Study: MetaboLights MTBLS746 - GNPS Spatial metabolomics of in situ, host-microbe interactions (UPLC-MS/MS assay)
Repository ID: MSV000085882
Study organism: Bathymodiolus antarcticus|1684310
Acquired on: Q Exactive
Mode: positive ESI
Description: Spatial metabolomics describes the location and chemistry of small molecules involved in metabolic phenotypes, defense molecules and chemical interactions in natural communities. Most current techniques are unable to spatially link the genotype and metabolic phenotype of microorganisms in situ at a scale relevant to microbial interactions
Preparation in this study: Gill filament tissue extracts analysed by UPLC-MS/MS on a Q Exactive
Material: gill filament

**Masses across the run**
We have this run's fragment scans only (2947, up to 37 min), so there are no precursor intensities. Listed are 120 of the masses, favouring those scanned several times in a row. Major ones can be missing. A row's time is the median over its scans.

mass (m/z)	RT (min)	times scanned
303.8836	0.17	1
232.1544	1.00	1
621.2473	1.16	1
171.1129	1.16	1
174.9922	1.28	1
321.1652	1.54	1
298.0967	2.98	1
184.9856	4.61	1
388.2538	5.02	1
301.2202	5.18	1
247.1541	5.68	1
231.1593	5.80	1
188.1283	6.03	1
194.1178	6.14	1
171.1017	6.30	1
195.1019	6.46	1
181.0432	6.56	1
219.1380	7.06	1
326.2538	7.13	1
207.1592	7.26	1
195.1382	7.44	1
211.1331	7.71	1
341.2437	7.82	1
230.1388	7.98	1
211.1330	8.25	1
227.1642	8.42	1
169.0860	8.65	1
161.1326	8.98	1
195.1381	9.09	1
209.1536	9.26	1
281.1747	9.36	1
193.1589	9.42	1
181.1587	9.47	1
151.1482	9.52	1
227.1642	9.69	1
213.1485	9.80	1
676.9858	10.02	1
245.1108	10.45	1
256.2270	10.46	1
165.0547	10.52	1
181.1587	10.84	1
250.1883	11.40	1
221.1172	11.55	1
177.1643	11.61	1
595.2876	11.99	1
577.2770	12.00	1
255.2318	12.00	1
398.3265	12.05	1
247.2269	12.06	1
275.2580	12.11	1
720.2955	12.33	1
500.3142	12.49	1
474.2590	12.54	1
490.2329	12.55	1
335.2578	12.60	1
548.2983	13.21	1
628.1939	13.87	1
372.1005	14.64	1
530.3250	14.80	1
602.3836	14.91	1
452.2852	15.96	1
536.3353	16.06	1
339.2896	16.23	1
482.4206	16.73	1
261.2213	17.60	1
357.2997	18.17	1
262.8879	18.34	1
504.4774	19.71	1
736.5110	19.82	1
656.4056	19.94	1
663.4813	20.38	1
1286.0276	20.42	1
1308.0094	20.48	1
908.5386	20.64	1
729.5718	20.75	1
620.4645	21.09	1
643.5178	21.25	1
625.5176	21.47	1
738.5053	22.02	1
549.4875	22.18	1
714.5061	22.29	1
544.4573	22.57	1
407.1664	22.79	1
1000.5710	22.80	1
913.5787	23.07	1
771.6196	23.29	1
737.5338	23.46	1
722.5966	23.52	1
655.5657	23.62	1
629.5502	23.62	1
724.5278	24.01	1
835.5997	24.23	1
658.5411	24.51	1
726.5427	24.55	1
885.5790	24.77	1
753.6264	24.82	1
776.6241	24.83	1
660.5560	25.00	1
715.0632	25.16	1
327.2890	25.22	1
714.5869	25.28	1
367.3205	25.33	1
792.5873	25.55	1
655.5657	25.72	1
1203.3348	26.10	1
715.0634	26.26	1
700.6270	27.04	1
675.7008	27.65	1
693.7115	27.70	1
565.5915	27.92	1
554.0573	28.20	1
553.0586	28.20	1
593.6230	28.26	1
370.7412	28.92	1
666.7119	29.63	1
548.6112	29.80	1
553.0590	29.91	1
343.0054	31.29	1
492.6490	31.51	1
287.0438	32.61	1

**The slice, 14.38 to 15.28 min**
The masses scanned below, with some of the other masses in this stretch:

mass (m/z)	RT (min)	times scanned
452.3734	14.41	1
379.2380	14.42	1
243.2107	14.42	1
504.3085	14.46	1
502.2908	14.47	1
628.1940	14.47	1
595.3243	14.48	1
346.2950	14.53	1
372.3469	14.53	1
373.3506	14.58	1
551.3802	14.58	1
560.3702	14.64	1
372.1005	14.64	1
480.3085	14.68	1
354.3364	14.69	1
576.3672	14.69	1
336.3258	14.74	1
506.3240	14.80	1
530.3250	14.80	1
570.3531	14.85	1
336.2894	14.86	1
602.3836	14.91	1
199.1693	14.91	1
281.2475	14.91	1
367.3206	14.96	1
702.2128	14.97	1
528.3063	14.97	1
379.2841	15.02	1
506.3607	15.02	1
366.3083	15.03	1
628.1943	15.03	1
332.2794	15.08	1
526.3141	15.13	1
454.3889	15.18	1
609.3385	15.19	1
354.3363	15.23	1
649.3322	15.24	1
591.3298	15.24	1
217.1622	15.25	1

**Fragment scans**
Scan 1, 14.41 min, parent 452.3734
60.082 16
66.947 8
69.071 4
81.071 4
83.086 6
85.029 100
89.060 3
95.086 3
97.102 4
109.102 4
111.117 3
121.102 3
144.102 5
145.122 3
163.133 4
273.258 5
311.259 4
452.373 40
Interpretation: The ion is C27H50NO4+. Estimated probability 1.00. Class: Fatty Acyls.
Fragment ions:
452.373 = C27H50NO4+ precursor
273.258 = C20H33+
163.133 = C8H19O3+
144.102 = C7H14NO2+
109.102 = C8H13+
85.029 = C4H5O2+
83.086 = C6H11+
81.071 = C6H9+
60.082 = C3H10N+

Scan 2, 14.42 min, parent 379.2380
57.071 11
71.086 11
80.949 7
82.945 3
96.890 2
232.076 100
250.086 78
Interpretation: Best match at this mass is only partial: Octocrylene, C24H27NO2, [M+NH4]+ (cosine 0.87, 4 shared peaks). Formula candidates: C24H31N2O2+ 0.15. By mass alone: 71.086 C5H11+.

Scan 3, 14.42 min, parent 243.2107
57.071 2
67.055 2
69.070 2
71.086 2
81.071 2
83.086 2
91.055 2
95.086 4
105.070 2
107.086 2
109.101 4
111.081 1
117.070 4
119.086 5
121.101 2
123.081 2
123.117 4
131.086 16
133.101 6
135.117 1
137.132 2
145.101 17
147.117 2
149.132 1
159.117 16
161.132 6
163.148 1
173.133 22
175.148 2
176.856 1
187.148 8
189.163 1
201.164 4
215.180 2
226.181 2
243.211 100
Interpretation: The ion is C18H27+. Possibly formed in the source. Estimated probability 1.00.
Fragment ions:
243.211 = C18H27+ precursor
215.180 = C16H23+ loss of C2H4
201.164 = C15H21+ loss of C3H6
189.163 = C14H21+ loss of C4H6
187.148 = C14H19+ loss of C4H8
175.148 = C13H19+ loss of C5H8
173.133 = C13H17+ loss of C5H10
163.148 = C12H19+ loss of C6H8
161.132 = C12H17+ loss of C6H10
159.117 = C12H15+ loss of C6H12
149.132 = C11H17+ loss of C7H10
147.117 = C11H15+ loss of C7H12
145.101 = C11H13+ loss of C7H14
137.132 = C10H17+
135.117 = C10H15+
133.101 = C10H13+
131.086 = C10H11+
123.117 = C9H15+
121.101 = C9H13+
119.086 = C9H11+
117.070 = C9H9+
109.101 = C8H13+
107.086 = C8H11+
105.070 = C8H9+
95.086 = C7H11+
91.055 = C7H7+
83.086 = C6H11+
81.071 = C6H9+
71.086 = C5H11+
69.070 = C5H9+
67.055 = C5H7+
57.071 = C4H9+

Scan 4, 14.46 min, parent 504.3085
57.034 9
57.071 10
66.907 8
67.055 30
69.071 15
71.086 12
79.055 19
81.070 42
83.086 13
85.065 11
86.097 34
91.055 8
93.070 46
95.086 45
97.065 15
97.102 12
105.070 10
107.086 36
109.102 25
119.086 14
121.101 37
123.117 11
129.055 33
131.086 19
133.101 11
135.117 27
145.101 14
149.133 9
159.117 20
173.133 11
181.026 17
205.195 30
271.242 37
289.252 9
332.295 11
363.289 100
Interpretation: [M+H]+ of LPE 20:3, C25H46NO7P (rule-based lipid annotation).
Fragment ions:
363.289 = C23H39O3+
332.295 = C22H38NO+
289.252 = C20H33O+
271.242 = C20H31+
205.195 = C15H25+
181.026 = C5H10O5P+
173.133 = C13H17+
159.117 = C12H15+
149.133 = C11H17+
145.101 = C11H13+
135.117 = C10H15+
133.101 = C10H13+
131.086 = C10H11+
129.055 = C6H9O3+
123.117 = C9H15+
121.101 = C9H13+
119.086 = C9H11+
109.102 = C8H13+
107.086 = C8H11+
105.070 = C8H9+
97.102 = C7H13+
97.065 = C6H9O+
95.086 = C7H11+
93.070 = C7H9+
91.055 = C7H7+
85.065 = C5H9O+
83.086 = C6H11+
81.070 = C6H9+
79.055 = C6H7+
71.086 = C5H11+
69.071 = C5H9+
67.055 = C5H7+
57.071 = C4H9+
57.034 = C3H5O+

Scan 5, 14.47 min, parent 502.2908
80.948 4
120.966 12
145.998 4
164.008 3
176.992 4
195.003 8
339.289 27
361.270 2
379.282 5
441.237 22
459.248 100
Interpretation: Lipid LPE 18:1 (C23H46NO7P, [M+Na]+), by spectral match.
Fragment ions:
459.248 = C21H41NaO7P+ loss of C2H5N
441.237 = C21H39NaO6P+ loss of C2H7NO
379.282 = C21H40NaO4+
339.289 = C19H40NaO3+
195.003 = C3H9NaO6P+
176.992 = C3H7NaO5P+
164.008 = C2H8NNaO4P+
145.998 = C2H6NNaO3P+

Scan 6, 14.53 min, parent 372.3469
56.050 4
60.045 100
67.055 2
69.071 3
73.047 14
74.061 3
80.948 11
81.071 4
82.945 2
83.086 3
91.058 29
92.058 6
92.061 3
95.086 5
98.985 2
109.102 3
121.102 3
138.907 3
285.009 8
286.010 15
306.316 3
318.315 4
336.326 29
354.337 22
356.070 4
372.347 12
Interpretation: C22H46NO3+; most likely C22H45NO3 as [M+H]+. No structure assigned. Estimated probability 0.98.
Fragment ions:
372.347 = C22H46NO3+ precursor
354.337 = C22H44NO2+ loss of H2O
336.326 = C22H42NO+ loss of 2 H2O
95.086 = C7H11+
60.045 = C2H6NO+

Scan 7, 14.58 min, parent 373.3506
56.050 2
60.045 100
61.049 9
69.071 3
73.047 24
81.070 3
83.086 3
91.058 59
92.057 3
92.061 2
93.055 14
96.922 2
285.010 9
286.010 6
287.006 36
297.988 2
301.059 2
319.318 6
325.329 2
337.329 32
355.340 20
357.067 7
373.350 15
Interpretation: The ion is C22H46NO3+. The selected precursor is its M+1 isotope peak.

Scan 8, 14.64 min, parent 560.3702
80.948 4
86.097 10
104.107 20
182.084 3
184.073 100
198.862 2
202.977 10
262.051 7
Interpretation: Lipid: LPC 21:3 (C29H54NO7P, [M+H]+).
Fragment ions:
184.073 = C5H15NO4P+
104.107 = C5H14NO+
86.097 = C5H12N+

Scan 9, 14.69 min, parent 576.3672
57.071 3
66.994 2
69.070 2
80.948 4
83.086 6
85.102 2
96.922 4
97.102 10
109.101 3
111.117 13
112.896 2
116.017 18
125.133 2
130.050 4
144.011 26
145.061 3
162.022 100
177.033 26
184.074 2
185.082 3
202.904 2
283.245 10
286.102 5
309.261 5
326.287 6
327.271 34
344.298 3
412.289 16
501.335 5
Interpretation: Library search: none. No confident formula. By mass alone: 111.117 C8H15+, 97.102 C7H13+, 83.086 C6H11+.

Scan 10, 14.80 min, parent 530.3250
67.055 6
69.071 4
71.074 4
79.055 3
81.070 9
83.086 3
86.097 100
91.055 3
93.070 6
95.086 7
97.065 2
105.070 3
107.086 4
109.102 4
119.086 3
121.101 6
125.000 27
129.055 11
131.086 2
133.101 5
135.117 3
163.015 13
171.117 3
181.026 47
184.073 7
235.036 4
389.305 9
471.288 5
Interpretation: Best ion formula, uncertain: C27H49NO7P+. Estimated probability 0.53.
Fragment ions:
471.288 = C25H44O6P+ loss of C2H5NO
389.305 = C25H41O3+
184.073 = C5H15NO4P+
181.026 = C5H10O5P+
163.015 = C5H8O4P+
133.101 = C10H13+
129.055 = C6H9O3+
125.000 = C2H6O4P+
121.101 = C9H13+
109.102 = C8H13+
95.086 = C7H11+
93.070 = C7H9+
86.097 = C5H12N+
81.070 = C6H9+
69.071 = C5H9+
67.055 = C5H7+

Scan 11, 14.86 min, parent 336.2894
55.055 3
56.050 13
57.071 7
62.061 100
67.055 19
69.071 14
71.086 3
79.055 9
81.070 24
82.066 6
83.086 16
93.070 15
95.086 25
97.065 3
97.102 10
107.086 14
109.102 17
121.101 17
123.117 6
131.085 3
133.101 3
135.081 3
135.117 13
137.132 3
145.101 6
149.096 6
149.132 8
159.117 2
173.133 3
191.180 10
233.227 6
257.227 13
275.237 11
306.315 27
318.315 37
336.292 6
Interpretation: Level 3: NAE 19:3 | C21H37NO2 | [M+H]+. The chain is known only by its carbons and double bonds.
Fragment ions:
336.292 = C21H38NO2+ precursor
275.237 = C19H31O+ loss of C2H7NO
257.227 = C19H29+
233.227 = C17H29+
191.180 = C14H23+
149.132 = C11H17+
149.096 = C10H13O+
145.101 = C11H13+
135.117 = C10H15+
123.117 = C9H15+
121.101 = C9H13+
109.102 = C8H13+
107.086 = C8H11+
97.102 = C7H13+
95.086 = C7H11+
93.070 = C7H9+
83.086 = C6H11+
82.066 = C5H8N+
81.070 = C6H9+
79.055 = C6H7+
69.071 = C5H9+
67.055 = C5H7+
62.061 = C2H8NO+
57.071 = C4H9+
56.050 = C3H6N+

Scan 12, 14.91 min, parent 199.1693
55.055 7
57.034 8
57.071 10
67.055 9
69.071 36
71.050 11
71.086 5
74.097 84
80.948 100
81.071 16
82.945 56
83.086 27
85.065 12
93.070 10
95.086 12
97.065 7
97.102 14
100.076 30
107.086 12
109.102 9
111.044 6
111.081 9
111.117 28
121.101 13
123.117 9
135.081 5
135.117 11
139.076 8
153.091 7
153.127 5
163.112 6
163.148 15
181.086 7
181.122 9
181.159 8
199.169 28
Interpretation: C12H23O2+; most likely C12H22O2 as [M+H]+. No structure assigned.

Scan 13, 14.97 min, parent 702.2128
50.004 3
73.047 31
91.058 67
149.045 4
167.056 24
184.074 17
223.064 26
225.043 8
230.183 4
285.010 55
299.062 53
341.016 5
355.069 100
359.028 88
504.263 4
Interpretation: Reads as siloxane background ion. Estimated probability 0.95.

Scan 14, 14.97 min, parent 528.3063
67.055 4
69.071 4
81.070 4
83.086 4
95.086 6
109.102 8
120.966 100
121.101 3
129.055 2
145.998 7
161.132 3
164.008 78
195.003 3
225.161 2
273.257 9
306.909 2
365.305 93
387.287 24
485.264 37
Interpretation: The ion is C25H48NNaO7P+. Estimated probability 1.00.
Fragment ions:
485.264 = C23H43NaO7P+ loss of C2H5N
387.287 = C23H40NaO3+
164.008 = C2H8NNaO4P+
145.998 = C2H6NNaO3P+
109.102 = C8H13+
95.086 = C7H11+
69.071 = C5H9+
67.055 = C5H7+

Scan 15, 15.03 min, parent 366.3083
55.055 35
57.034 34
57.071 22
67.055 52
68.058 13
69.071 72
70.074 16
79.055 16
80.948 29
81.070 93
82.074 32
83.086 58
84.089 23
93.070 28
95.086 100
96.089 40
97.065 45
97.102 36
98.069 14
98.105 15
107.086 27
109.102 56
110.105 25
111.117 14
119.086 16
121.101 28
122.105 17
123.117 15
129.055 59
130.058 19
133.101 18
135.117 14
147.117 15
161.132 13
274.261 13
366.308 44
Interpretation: Best ion formula, uncertain: C23H41O3+. The selected precursor is its M+1 isotope peak. Estimated probability 0.51.

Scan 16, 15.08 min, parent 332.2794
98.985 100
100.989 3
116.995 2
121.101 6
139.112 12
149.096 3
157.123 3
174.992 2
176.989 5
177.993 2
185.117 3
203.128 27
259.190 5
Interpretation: Best ion formula, uncertain: C18H38NO4+. This ion alone may not settle the call. Some main peaks are unassigned, so the spectrum may be mixed.

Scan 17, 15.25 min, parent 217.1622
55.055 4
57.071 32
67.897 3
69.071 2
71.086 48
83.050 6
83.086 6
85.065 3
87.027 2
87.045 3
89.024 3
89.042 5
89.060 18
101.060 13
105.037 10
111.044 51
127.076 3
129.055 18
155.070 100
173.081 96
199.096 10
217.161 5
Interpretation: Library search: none. No confident formula. By mass alone: 83.086 C6H11+, 71.086 C5H11+, 57.071 C4H9+.

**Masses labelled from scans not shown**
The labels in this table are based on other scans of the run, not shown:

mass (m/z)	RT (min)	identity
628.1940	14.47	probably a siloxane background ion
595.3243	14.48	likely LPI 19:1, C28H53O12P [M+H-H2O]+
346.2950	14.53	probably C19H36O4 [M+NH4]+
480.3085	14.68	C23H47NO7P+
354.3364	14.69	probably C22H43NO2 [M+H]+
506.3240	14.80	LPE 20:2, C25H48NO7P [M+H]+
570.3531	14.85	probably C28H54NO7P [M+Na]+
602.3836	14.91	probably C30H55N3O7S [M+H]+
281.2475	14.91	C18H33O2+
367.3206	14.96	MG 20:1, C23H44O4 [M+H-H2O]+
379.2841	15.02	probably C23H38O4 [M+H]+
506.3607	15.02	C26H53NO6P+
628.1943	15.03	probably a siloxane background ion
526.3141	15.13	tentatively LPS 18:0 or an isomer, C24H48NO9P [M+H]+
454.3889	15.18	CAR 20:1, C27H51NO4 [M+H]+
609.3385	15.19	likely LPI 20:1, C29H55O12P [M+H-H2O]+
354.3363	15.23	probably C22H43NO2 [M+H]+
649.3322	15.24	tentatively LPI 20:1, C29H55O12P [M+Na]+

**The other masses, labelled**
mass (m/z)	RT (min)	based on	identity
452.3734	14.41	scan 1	C27H50NO4+
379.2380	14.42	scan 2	unknown
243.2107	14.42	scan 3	C18H27+
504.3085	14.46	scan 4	LPE 20:3, C25H46NO7P [M+H]+
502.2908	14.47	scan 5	putatively LPE 18:1, C23H46NO7P [M+Na]+
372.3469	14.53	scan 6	probably C22H45NO3 [M+H]+
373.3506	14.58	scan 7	perhaps an isotope peak of C22H46NO3+
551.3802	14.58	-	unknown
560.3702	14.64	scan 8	LPC 21:3, C29H54NO7P [M+H]+
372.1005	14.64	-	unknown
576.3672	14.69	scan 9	unknown
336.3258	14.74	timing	probably [M+H-H2O]+ of the molecule that gives 354.3364 (C22H43NO2)
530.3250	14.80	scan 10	tentatively C27H49NO7P+
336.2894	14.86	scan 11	NAE 19:3, C21H37NO2 [M+H]+
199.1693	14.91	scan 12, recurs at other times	probably C12H22O2 [M+H]+ (perhaps background, or a peak's tail)
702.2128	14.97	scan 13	probably a siloxane background ion
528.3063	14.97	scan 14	C25H48NNaO7P+
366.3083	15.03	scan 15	perhaps an isotope peak of C23H41O3+
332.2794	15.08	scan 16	tentatively C18H38NO4+ (the spectrum may be mixed)
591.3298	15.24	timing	probably [M+H-2H2O]+ of the molecule that gives 609.3385 (likely LPI 20:1)
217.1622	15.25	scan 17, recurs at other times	unknown (perhaps background, or a peak's tail)

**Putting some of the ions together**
- At 14.69 min, 2 masses probably come from one molecule, C22H43NO2: 354.3364 [M+H]+ and 336.3258 [M+H-H2O]+.
- At 15.19 min, 2 masses probably come from one molecule, likely LPI 20:1 (C29H55O12P): 609.3385 [M+H-H2O]+ and 591.3298 [M+H-2H2O]+.